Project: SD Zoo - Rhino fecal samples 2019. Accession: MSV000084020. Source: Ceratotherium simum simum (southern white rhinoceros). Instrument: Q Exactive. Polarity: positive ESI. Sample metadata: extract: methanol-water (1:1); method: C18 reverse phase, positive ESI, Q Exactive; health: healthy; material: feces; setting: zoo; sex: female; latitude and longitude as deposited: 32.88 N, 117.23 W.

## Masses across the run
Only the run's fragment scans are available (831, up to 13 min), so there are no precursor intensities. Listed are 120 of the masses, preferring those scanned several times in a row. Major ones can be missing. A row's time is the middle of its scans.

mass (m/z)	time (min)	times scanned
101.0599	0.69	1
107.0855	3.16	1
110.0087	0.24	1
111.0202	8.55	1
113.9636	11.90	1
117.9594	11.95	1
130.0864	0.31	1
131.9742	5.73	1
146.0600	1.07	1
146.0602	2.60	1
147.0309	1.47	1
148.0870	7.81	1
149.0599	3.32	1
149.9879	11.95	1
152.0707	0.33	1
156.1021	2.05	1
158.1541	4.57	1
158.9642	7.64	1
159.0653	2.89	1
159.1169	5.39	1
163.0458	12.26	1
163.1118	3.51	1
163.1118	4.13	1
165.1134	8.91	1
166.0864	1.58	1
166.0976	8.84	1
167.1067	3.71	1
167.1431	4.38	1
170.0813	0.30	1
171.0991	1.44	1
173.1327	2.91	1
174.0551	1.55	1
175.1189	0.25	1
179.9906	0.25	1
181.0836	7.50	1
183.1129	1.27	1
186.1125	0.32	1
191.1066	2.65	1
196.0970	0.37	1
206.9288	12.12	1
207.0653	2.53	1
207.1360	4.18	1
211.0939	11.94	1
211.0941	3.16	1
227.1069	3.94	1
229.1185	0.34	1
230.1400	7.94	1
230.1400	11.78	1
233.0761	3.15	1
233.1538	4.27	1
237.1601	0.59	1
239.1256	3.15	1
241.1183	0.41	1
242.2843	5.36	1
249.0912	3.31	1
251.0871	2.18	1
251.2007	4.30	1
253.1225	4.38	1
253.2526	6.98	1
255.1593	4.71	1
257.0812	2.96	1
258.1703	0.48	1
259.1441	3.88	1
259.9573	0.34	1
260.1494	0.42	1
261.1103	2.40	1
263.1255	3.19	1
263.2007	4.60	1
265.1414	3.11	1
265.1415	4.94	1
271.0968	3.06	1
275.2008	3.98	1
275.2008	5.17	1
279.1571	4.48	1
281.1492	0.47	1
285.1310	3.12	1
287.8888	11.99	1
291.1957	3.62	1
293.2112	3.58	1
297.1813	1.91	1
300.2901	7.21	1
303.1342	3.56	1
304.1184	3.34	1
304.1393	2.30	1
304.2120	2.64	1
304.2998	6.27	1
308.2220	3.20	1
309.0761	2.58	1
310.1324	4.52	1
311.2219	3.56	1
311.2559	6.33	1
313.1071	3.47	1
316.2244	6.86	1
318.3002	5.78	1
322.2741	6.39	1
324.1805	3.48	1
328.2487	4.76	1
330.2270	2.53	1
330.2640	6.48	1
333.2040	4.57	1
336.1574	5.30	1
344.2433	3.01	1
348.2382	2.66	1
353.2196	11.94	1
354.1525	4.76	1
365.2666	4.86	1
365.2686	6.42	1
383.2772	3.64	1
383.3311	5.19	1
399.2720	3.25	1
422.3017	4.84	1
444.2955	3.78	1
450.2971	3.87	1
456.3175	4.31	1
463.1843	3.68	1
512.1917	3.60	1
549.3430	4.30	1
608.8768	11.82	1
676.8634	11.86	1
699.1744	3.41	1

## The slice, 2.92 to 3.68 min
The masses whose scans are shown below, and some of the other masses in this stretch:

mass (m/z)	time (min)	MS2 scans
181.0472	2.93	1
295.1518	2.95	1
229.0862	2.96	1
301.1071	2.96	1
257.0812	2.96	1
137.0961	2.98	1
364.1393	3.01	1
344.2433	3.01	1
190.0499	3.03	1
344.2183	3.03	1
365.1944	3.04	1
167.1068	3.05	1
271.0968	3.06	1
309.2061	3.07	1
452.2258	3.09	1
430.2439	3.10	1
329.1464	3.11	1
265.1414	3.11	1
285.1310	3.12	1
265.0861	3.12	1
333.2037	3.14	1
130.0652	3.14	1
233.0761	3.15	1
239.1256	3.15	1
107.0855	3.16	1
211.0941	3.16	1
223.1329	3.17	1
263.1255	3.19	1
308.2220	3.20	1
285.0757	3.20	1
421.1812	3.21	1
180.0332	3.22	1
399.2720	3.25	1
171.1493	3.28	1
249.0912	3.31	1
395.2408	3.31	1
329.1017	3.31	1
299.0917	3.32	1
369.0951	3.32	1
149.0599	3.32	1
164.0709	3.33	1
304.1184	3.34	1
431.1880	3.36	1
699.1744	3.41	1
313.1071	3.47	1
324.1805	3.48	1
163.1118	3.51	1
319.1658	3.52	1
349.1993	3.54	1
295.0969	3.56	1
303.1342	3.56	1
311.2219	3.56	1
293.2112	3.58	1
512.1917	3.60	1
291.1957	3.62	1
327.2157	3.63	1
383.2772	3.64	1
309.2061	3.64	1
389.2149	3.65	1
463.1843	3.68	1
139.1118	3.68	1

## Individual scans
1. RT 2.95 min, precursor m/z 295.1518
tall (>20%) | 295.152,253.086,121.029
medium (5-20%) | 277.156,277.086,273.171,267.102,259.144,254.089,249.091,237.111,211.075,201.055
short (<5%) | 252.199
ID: Ion formula probably C14H24NaO5+. A better scan would help confirm this.

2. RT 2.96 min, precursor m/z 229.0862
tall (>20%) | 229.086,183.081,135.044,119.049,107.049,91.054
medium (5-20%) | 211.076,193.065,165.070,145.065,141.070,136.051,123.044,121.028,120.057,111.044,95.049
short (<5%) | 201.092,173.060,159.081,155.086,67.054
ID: Likely O=C1C=C(C=Cc2ccc(O)cc2)C=C(O)C1 (C14H12O3, [M+H]+). Class: Stilbenes.
Assigned peaks:
- 91.054 C7H7+ benzyl/tropylium
- 95.049 C6H7O+ (*c1ccc(O)cc1)
- 107.049 C7H7O+ loss of C7H6O2
- 111.044 C6H7O2+ (*C1=CC(=O)CC(O)=C1)
- 119.049 C8H7O+ (*C=Cc1ccc(O)cc1)
- 121.028 C7H5O2+ loss of C7H8O
- 123.044 C7H7O2+ loss of C7H6O
- 135.044 C8H7O2+ (*C=CC1=CC(=O)CC(O)=C1)
- 141.070 C11H9+ loss of C3H4O3
- 145.065 C10H9O+ loss of C4H4O2
- 155.086 C12H11+ loss of C2H2O3
- 165.070 C13H9+ loss of CH2O2 + H2O
- 183.081 C13H11O+ loss of CH2O2
- 193.065 C14H9O+ loss of 2 H2O
- 211.076 C14H11O2+ loss of H2O
- 229.086 precursor
Candidates for C14H12O3 [M+H]+, with the chance of each:
- O=C1C=C(C=Cc2ccc(O)cc2)C=C(O)C1, p=0.75
- other, p=0.25

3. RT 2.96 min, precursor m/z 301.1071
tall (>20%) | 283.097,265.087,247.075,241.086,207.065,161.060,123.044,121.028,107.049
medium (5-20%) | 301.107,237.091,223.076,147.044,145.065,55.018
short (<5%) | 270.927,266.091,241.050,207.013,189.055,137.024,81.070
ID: Ion C17H17O5+, likely [M+H]+ of C17H16O5; structure open.
Assigned peaks:
- 55.018 C3H3O+
- 81.070 C6H9+
- 107.049 C7H7O+ loss of C10H10O4
- 121.028 C7H5O2+ loss of C10H12O3
- 123.044 C7H7O2+ loss of C10H10O3
- 137.024 C7H5O3+ loss of C10H12O2
- 145.065 C10H9O+ loss of C7H8O4
- 147.044 C9H7O2+ loss of C8H10O3
- 161.060 C10H9O2+ loss of C7H8O3
- 189.055 C11H9O3+ loss of C6H8O2
- 207.065 C11H11O4+ loss of C6H6O
- 223.076 C15H11O2+ loss of C2H6O3
- 237.091 C16H13O2+ loss of CH2O2 + H2O
- 241.050 C14H9O4+ loss of C3H8O
- 241.086 C15H13O3+ loss of C2H4O2
- 247.075 C17H11O2+ loss of 3 H2O
- 265.087 C17H13O3+ loss of 2 H2O
- 283.097 C17H15O4+ loss of H2O
- 301.107 precursor

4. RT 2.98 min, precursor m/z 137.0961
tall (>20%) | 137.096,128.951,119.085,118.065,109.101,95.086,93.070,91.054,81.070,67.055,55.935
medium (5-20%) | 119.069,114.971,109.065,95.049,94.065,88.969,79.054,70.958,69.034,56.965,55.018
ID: Composition C9H13O+; not identified further.
Assigned peaks:
- 55.018 C3H3O+ loss of C6H10
- 67.055 C5H7+ loss of C4H6O
- 69.034 C4H5O+ loss of C5H8
- 79.054 C6H7+ loss of C3H6O
- 81.070 C6H9+ loss of C3H4O
- 91.054 C7H7+ loss of C2H6O
- 93.070 C7H9+ loss of C2H4O
- 95.049 C6H7O+ loss of C3H6
- 95.086 C7H11+ loss of C2H2O
- 109.065 C7H9O+ loss of C2H4
- 109.101 C8H13+ loss of CO
- 119.085 C9H11+ loss of H2O
- 137.096 precursor

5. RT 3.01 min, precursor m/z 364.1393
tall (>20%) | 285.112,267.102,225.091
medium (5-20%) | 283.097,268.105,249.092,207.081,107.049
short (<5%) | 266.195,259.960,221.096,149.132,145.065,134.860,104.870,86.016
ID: Composition C18H22NO7+; not identified further. A better scan would help confirm this.
Assigned peaks:
- 107.049 C7H7O+
- 207.081 C15H11O+
- 221.096 C16H13O+
- 225.091 C15H13O2+ loss of C3H9NO5
- 249.092 C17H13O2+
- 267.102 C17H15O3+
- 283.097 C17H15O4+
- 285.112 C17H17O4+ loss of CH5NO3

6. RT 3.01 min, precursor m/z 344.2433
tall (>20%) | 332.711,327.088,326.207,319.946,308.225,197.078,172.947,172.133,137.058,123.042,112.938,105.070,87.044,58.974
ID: Ion formula probably C18H34NO5+.

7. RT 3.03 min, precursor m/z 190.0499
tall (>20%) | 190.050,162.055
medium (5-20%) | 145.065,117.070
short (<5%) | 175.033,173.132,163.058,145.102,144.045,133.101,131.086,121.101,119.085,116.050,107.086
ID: Tentatively Kynurenic acid, O=C(O)c1cc(=O)c2ccccc2[nH]1 (C10H7NO3, [M+H]+). Class: Quinolines and derivatives.
Assigned peaks:
- 162.055 C9H8NO2+ loss of CO
- 190.050 precursor
Candidates for C10H7NO3 [M+H]+, with the chance of each:
- Kynurenic acid, O=C(O)c1cc(=O)c2ccccc2[nH]1, p=0.51
- 8-hydroxy-2-quinolinecarboxylic acid, O=C(O)c1ccc2cccc(O)c2n1, p=0.07
- other, p=0.42

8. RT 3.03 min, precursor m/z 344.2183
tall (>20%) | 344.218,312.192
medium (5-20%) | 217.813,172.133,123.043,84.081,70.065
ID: Mass differences fit CH4O to 312.192. By mass alone: 172.133 C9H18NO2+, 84.081 C5H10N+, 70.065 C4H8N+. No formula scored well. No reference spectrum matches.

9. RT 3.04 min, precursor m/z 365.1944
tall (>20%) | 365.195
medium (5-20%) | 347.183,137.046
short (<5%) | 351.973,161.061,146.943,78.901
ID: Ion formula probably C18H30NaO6+. A better scan would help confirm this.

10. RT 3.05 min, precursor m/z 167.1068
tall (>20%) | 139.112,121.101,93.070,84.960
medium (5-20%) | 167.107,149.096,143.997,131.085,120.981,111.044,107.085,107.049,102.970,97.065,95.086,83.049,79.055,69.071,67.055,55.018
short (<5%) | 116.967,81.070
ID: Composition C10H15O2+; not identified further.
Assigned peaks:
- 55.018 C3H3O+ loss of C7H12O
- 67.055 C5H7+ loss of C5H8O2
- 69.071 C5H9+ loss of C5H6O2
- 79.055 C6H7+ loss of C4H8O2
- 81.070 C6H9+ loss of C4H6O2
- 83.049 C5H7O+ loss of C5H8O
- 93.070 C7H9+ loss of C3H6O2
- 95.086 C7H11+ loss of C3H4O2
- 97.065 C6H9O+ loss of C4H6O
- 107.049 C7H7O+ loss of C3H8O
- 107.085 C8H11+ loss of C2H4O2
- 111.044 C6H7O2+ loss of C4H8
- 121.101 C9H13+ loss of CH2O2
- 131.085 C10H11+ loss of 2 H2O
- 139.112 C9H15O+ loss of CO
- 149.096 C10H13O+ loss of H2O
- 167.107 precursor

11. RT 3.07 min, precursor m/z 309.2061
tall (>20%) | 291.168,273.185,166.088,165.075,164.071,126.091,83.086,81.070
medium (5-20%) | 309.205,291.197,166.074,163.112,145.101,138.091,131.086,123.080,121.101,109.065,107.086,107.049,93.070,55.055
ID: Ion formula probably C18H29O4+. A better scan would help confirm this.

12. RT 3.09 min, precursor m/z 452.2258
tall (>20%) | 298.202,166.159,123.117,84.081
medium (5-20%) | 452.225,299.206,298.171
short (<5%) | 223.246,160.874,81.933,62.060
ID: Tentatively COC(=O)CCC(=O)OCCN1C(C)(C)CC(OC(=O)CCC(=O)OC)CC1(C)C (C21H35NO8, [M+Na]+).
Assigned peaks:
- 62.060 C2H8NO+
- 84.081 C5H10N+
- 123.117 C9H15+
- 166.159 C11H20N+
- 298.202 C16H28NO4+ loss of C5H7NaO4
- 452.225 precursor
Candidates for C21H35NO8 [M+Na]+, with the chance of each:
- COC(=O)CCC(=O)OCCN1C(C)(C)CC(OC(=O)CCC(=O)OC)CC1(C)C, p=0.52
- other, p=0.48

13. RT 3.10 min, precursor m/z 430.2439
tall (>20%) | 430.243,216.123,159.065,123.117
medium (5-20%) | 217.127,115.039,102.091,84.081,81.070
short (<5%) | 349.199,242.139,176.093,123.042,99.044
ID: Elutes with scan 12, and the two masses fit one molecule, C21H35NO8, as [M+Na]+ there and [M+H]+ here. Likely COC(=O)CCC(=O)OCCN1C(C)(C)CC(OC(=O)CCC(=O)OC)CC1(C)C (C21H35NO8, [M+H]+). Class: Carboxylic acids and derivatives.
Assigned peaks:
- 81.070 C6H9+
- 84.081 C5H10N+ tetrahydropyridinium (piperidine type)
- 99.044 C5H7O2+
- 102.091 C5H12NO+
- 115.039 C5H7O3+ (*C(=O)CCC(=O)OC)
- 123.117 C9H15+
- 159.065 C7H11O4+ (*CCOC(=O)CCC(=O)OC)
- 216.123 C10H18NO4+
- 430.243 precursor
Candidates for C21H35NO8 [M+H]+, with the chance of each:
- COC(=O)CCC(=O)OCCN1C(C)(C)CC(OC(=O)CCC(=O)OC)CC1(C)C, p=0.78
- other, p=0.22

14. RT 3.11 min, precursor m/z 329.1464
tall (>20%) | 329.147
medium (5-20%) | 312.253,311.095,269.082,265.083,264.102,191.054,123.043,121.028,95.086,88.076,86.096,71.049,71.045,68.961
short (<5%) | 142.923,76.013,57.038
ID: Ion formula probably C16H22N2NaO4+. A better scan would help confirm this.

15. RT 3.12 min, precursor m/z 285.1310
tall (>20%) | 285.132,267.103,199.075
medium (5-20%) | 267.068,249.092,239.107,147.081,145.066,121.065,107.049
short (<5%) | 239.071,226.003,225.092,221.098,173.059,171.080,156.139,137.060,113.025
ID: Likely calcium adduct ion: CaC12H25N2OS+.

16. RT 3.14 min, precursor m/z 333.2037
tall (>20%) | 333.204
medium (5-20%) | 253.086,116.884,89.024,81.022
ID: Ion formula probably C18H30NaO4+. This ion alone may not settle the call.

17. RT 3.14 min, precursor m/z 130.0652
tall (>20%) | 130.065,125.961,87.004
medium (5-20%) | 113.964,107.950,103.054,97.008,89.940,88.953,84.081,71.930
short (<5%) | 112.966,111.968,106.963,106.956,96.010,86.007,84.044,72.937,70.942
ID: Ion formula probably C9H8N+.

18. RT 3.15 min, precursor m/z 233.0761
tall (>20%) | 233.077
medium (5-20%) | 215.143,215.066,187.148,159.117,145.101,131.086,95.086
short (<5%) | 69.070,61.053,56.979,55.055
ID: Mass differences fit H2O to 215.066. By mass alone: 145.101 C11H13+, 131.086 C10H11+. No formula scored well. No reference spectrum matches.

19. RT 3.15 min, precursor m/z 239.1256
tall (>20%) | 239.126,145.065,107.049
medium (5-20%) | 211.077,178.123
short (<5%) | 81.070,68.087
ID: Ion formula probably C11H20NaO4+.
Assigned peaks:
- 81.070 C6H9+ loss of C5H11NaO4
- 107.049 C7H7O+
- 239.126 precursor
Candidates for C11H20O4 [M+Na]+, with the chance of each:
- Undecanedioic acid, O=C(O)CCCCCCCCCC(=O)O, p=0.06
- 10-Methoxy-10-oxodecanoic acid, COC(=O)CCCCCCCCC(=O)O, p=0.03
- Dimethyl azelate, COC(=O)CCCCCCCC(=O)OC, p=0.03
- other, p=0.88

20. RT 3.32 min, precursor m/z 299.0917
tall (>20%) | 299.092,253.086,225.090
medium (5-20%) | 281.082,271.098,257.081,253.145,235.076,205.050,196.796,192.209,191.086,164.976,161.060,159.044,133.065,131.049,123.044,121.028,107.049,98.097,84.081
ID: Ion C17H15O5+, likely [M+H]+ of C17H14O5; structure open.
Assigned peaks:
- 107.049 C7H7O+ loss of C10H8O4
- 121.028 C7H5O2+ loss of C10H10O3
- 123.044 C7H7O2+ loss of C10H8O3
- 131.049 C9H7O+ loss of C8H8O4
- 133.065 C9H9O+ loss of C8H6O4
- 159.044 C10H7O2+ loss of C7H8O3
- 161.060 C10H9O2+ loss of C7H6O3
- 191.086 C15H11+ loss of C2H4O5
- 205.050 C11H9O4+ loss of C6H6O
- 225.090 C15H13O2+ loss of C2H2O3
- 235.076 C16H11O2+ loss of CH2O2 + H2O
- 253.086 C16H13O3+ loss of CH2O2
- 257.081 C15H13O4+ loss of C2H2O
- 299.092 precursor
Candidates for C17H14O5 [M+H]+, with the chance of each:
- O=C1OC(Cc2ccc(O)cc2)C(c2ccc(O)cc2)=C1O, p=0.17
- Eutypoid D, O=C1OCC(Cc2ccc(O)cc2)=C1c1cc(O)cc(O)c1, p=0.15
- 3,4-dihydroxy-2,5-bis(4-hydroxyphenyl)cyclopent-2-en-1-one, O=C1C(c2ccc(O)cc2)=C(O)C(O)C1c1ccc(O)cc1, p=0.09
- Eutypoid C, O=C1OCC(Cc2ccc(O)c(O)c2)=C1c1ccc(O)cc1, p=0.04
- other, p=0.55

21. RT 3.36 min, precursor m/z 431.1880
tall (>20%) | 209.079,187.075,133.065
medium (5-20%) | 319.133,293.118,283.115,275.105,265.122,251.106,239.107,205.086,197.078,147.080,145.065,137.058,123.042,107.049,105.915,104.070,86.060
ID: By mass alone: 147.080 C10H11O+, 107.049 C7H7O+, 104.070 C4H10NO2+, 86.060 C4H8NO+. No formula scored well. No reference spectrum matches.

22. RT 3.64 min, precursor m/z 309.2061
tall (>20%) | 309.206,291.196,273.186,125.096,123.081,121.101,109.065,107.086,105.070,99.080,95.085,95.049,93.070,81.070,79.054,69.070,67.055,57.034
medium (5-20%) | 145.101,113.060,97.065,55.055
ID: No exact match. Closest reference: FA 18:3;O2 ([M+H-H2O]+ 293.2111), shifted by +15.9949 (+O). That gives C18H29O4+. Likely change: an extra oxygen (hydroxylated or oxidized form). The link is tentative.
Assigned peaks:
- 55.055 C4H7+
- 57.034 C3H5O+
- 67.055 C5H7+
- 69.070 C5H9+
- 79.054 C6H7+
- 81.070 C6H9+
- 93.070 C7H9+
- 95.049 C6H7O+
- 95.085 C7H11+
- 97.065 C6H9O+
- 99.080 C6H11O+
- 105.070 C8H9+
- 107.086 C8H11+
- 109.065 C7H9O+
- 113.060 C6H9O2+ loss of C12H20O2
- 121.101 C9H13+ loss of C9H16O4
- 123.081 C8H11O+ loss of C10H18O3
- 125.096 C8H13O+ loss of C10H16O3
- 145.101 C11H13+ loss of C7H16O4
- 291.196 C18H27O3+ loss of H2O
- 309.206 precursor

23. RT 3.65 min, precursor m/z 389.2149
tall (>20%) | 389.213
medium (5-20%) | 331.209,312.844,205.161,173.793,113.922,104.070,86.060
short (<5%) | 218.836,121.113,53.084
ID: Composition C17H34NaO8+; not identified further. A better scan would help confirm this.

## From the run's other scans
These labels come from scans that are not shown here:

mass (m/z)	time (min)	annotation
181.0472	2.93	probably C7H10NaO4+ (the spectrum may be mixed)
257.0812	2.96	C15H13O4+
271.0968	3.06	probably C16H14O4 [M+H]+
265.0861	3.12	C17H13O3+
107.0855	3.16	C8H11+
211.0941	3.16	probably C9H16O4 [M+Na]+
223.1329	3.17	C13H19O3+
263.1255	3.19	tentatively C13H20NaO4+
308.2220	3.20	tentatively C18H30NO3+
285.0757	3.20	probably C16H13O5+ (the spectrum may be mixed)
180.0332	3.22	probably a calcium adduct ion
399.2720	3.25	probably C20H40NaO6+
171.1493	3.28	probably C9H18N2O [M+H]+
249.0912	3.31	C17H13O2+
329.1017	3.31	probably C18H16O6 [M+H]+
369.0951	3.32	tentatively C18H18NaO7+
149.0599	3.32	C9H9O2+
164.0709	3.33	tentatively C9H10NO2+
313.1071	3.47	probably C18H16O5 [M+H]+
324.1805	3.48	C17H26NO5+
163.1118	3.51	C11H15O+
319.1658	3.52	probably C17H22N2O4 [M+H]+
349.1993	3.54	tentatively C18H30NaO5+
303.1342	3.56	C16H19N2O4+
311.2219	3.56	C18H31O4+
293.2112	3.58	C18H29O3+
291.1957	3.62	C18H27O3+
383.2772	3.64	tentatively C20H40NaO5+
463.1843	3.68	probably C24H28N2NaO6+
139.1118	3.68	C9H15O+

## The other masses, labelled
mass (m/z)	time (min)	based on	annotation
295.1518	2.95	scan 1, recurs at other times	tentatively C14H24NaO5+ (perhaps background, or a peak's tail)
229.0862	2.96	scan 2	likely O=C1C=C(C=Cc2ccc(O)cc2)C=C(O)C1, C14H12O3 [M+H]+
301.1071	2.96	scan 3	probably C17H16O5 [M+H]+
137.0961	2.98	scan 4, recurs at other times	C9H13O+ (perhaps background, or a peak's tail)
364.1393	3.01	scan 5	probably C18H22NO7+
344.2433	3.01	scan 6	tentatively C18H34NO5+
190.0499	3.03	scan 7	tentatively Kynurenic acid, C10H7NO3 [M+H]+
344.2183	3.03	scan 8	unlabelled
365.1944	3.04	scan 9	tentatively C18H30NaO6+
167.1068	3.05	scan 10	C10H15O2+
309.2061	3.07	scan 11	tentatively C18H29O4+
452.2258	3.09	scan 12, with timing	probably [M+Na]+ of the molecule that gives 430.2439 (C21H35NO8), usually a lab contaminant
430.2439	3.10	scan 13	likely COC(=O)CCC(=O)OCCN1C(C)(C)CC(OC(=O)CCC(=O)OC)CC1(C)C, C21H35NO8 [M+H]+, usually a lab contaminant
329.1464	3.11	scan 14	tentatively C16H22N2NaO4+
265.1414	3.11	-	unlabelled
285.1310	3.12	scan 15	probably a calcium adduct ion
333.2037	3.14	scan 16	tentatively C18H30NaO4+
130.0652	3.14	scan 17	tentatively C9H8N+
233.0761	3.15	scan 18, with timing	probably [M+2Na-H]+ of the molecule that gives 211.0941 (C9H16O4)
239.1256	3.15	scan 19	tentatively C11H20NaO4+
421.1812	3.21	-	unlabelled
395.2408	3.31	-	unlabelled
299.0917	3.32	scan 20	probably C17H14O5 [M+H]+
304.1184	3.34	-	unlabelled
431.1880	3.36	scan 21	unlabelled
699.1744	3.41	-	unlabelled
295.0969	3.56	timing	probably [M+H-H2O]+ of the molecule that gives 313.1071 (C18H16O5)
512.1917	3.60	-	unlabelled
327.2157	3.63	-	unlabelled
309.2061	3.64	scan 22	C18H29O4+
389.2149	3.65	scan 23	probably C17H34NaO8+

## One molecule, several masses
- At 3.10 min, 2 masses probably come from one molecule, likely COC(=O)CCC(=O)OCCN1C(C)(C)CC(OC(=O)CCC(=O)OC)CC1(C)C (C21H35NO8), usually a lab contaminant: 430.2439 [M+H]+ and 452.2258 [M+Na]+.
- At 3.16 min, 2 masses probably come from one molecule, C9H16O4: 211.0941 [M+Na]+ and 233.0761 [M+2Na-H]+.
- At 3.47 min, 2 masses probably come from one molecule, C18H16O5: 313.1071 [M+H]+ and 295.0969 [M+H-H2O]+.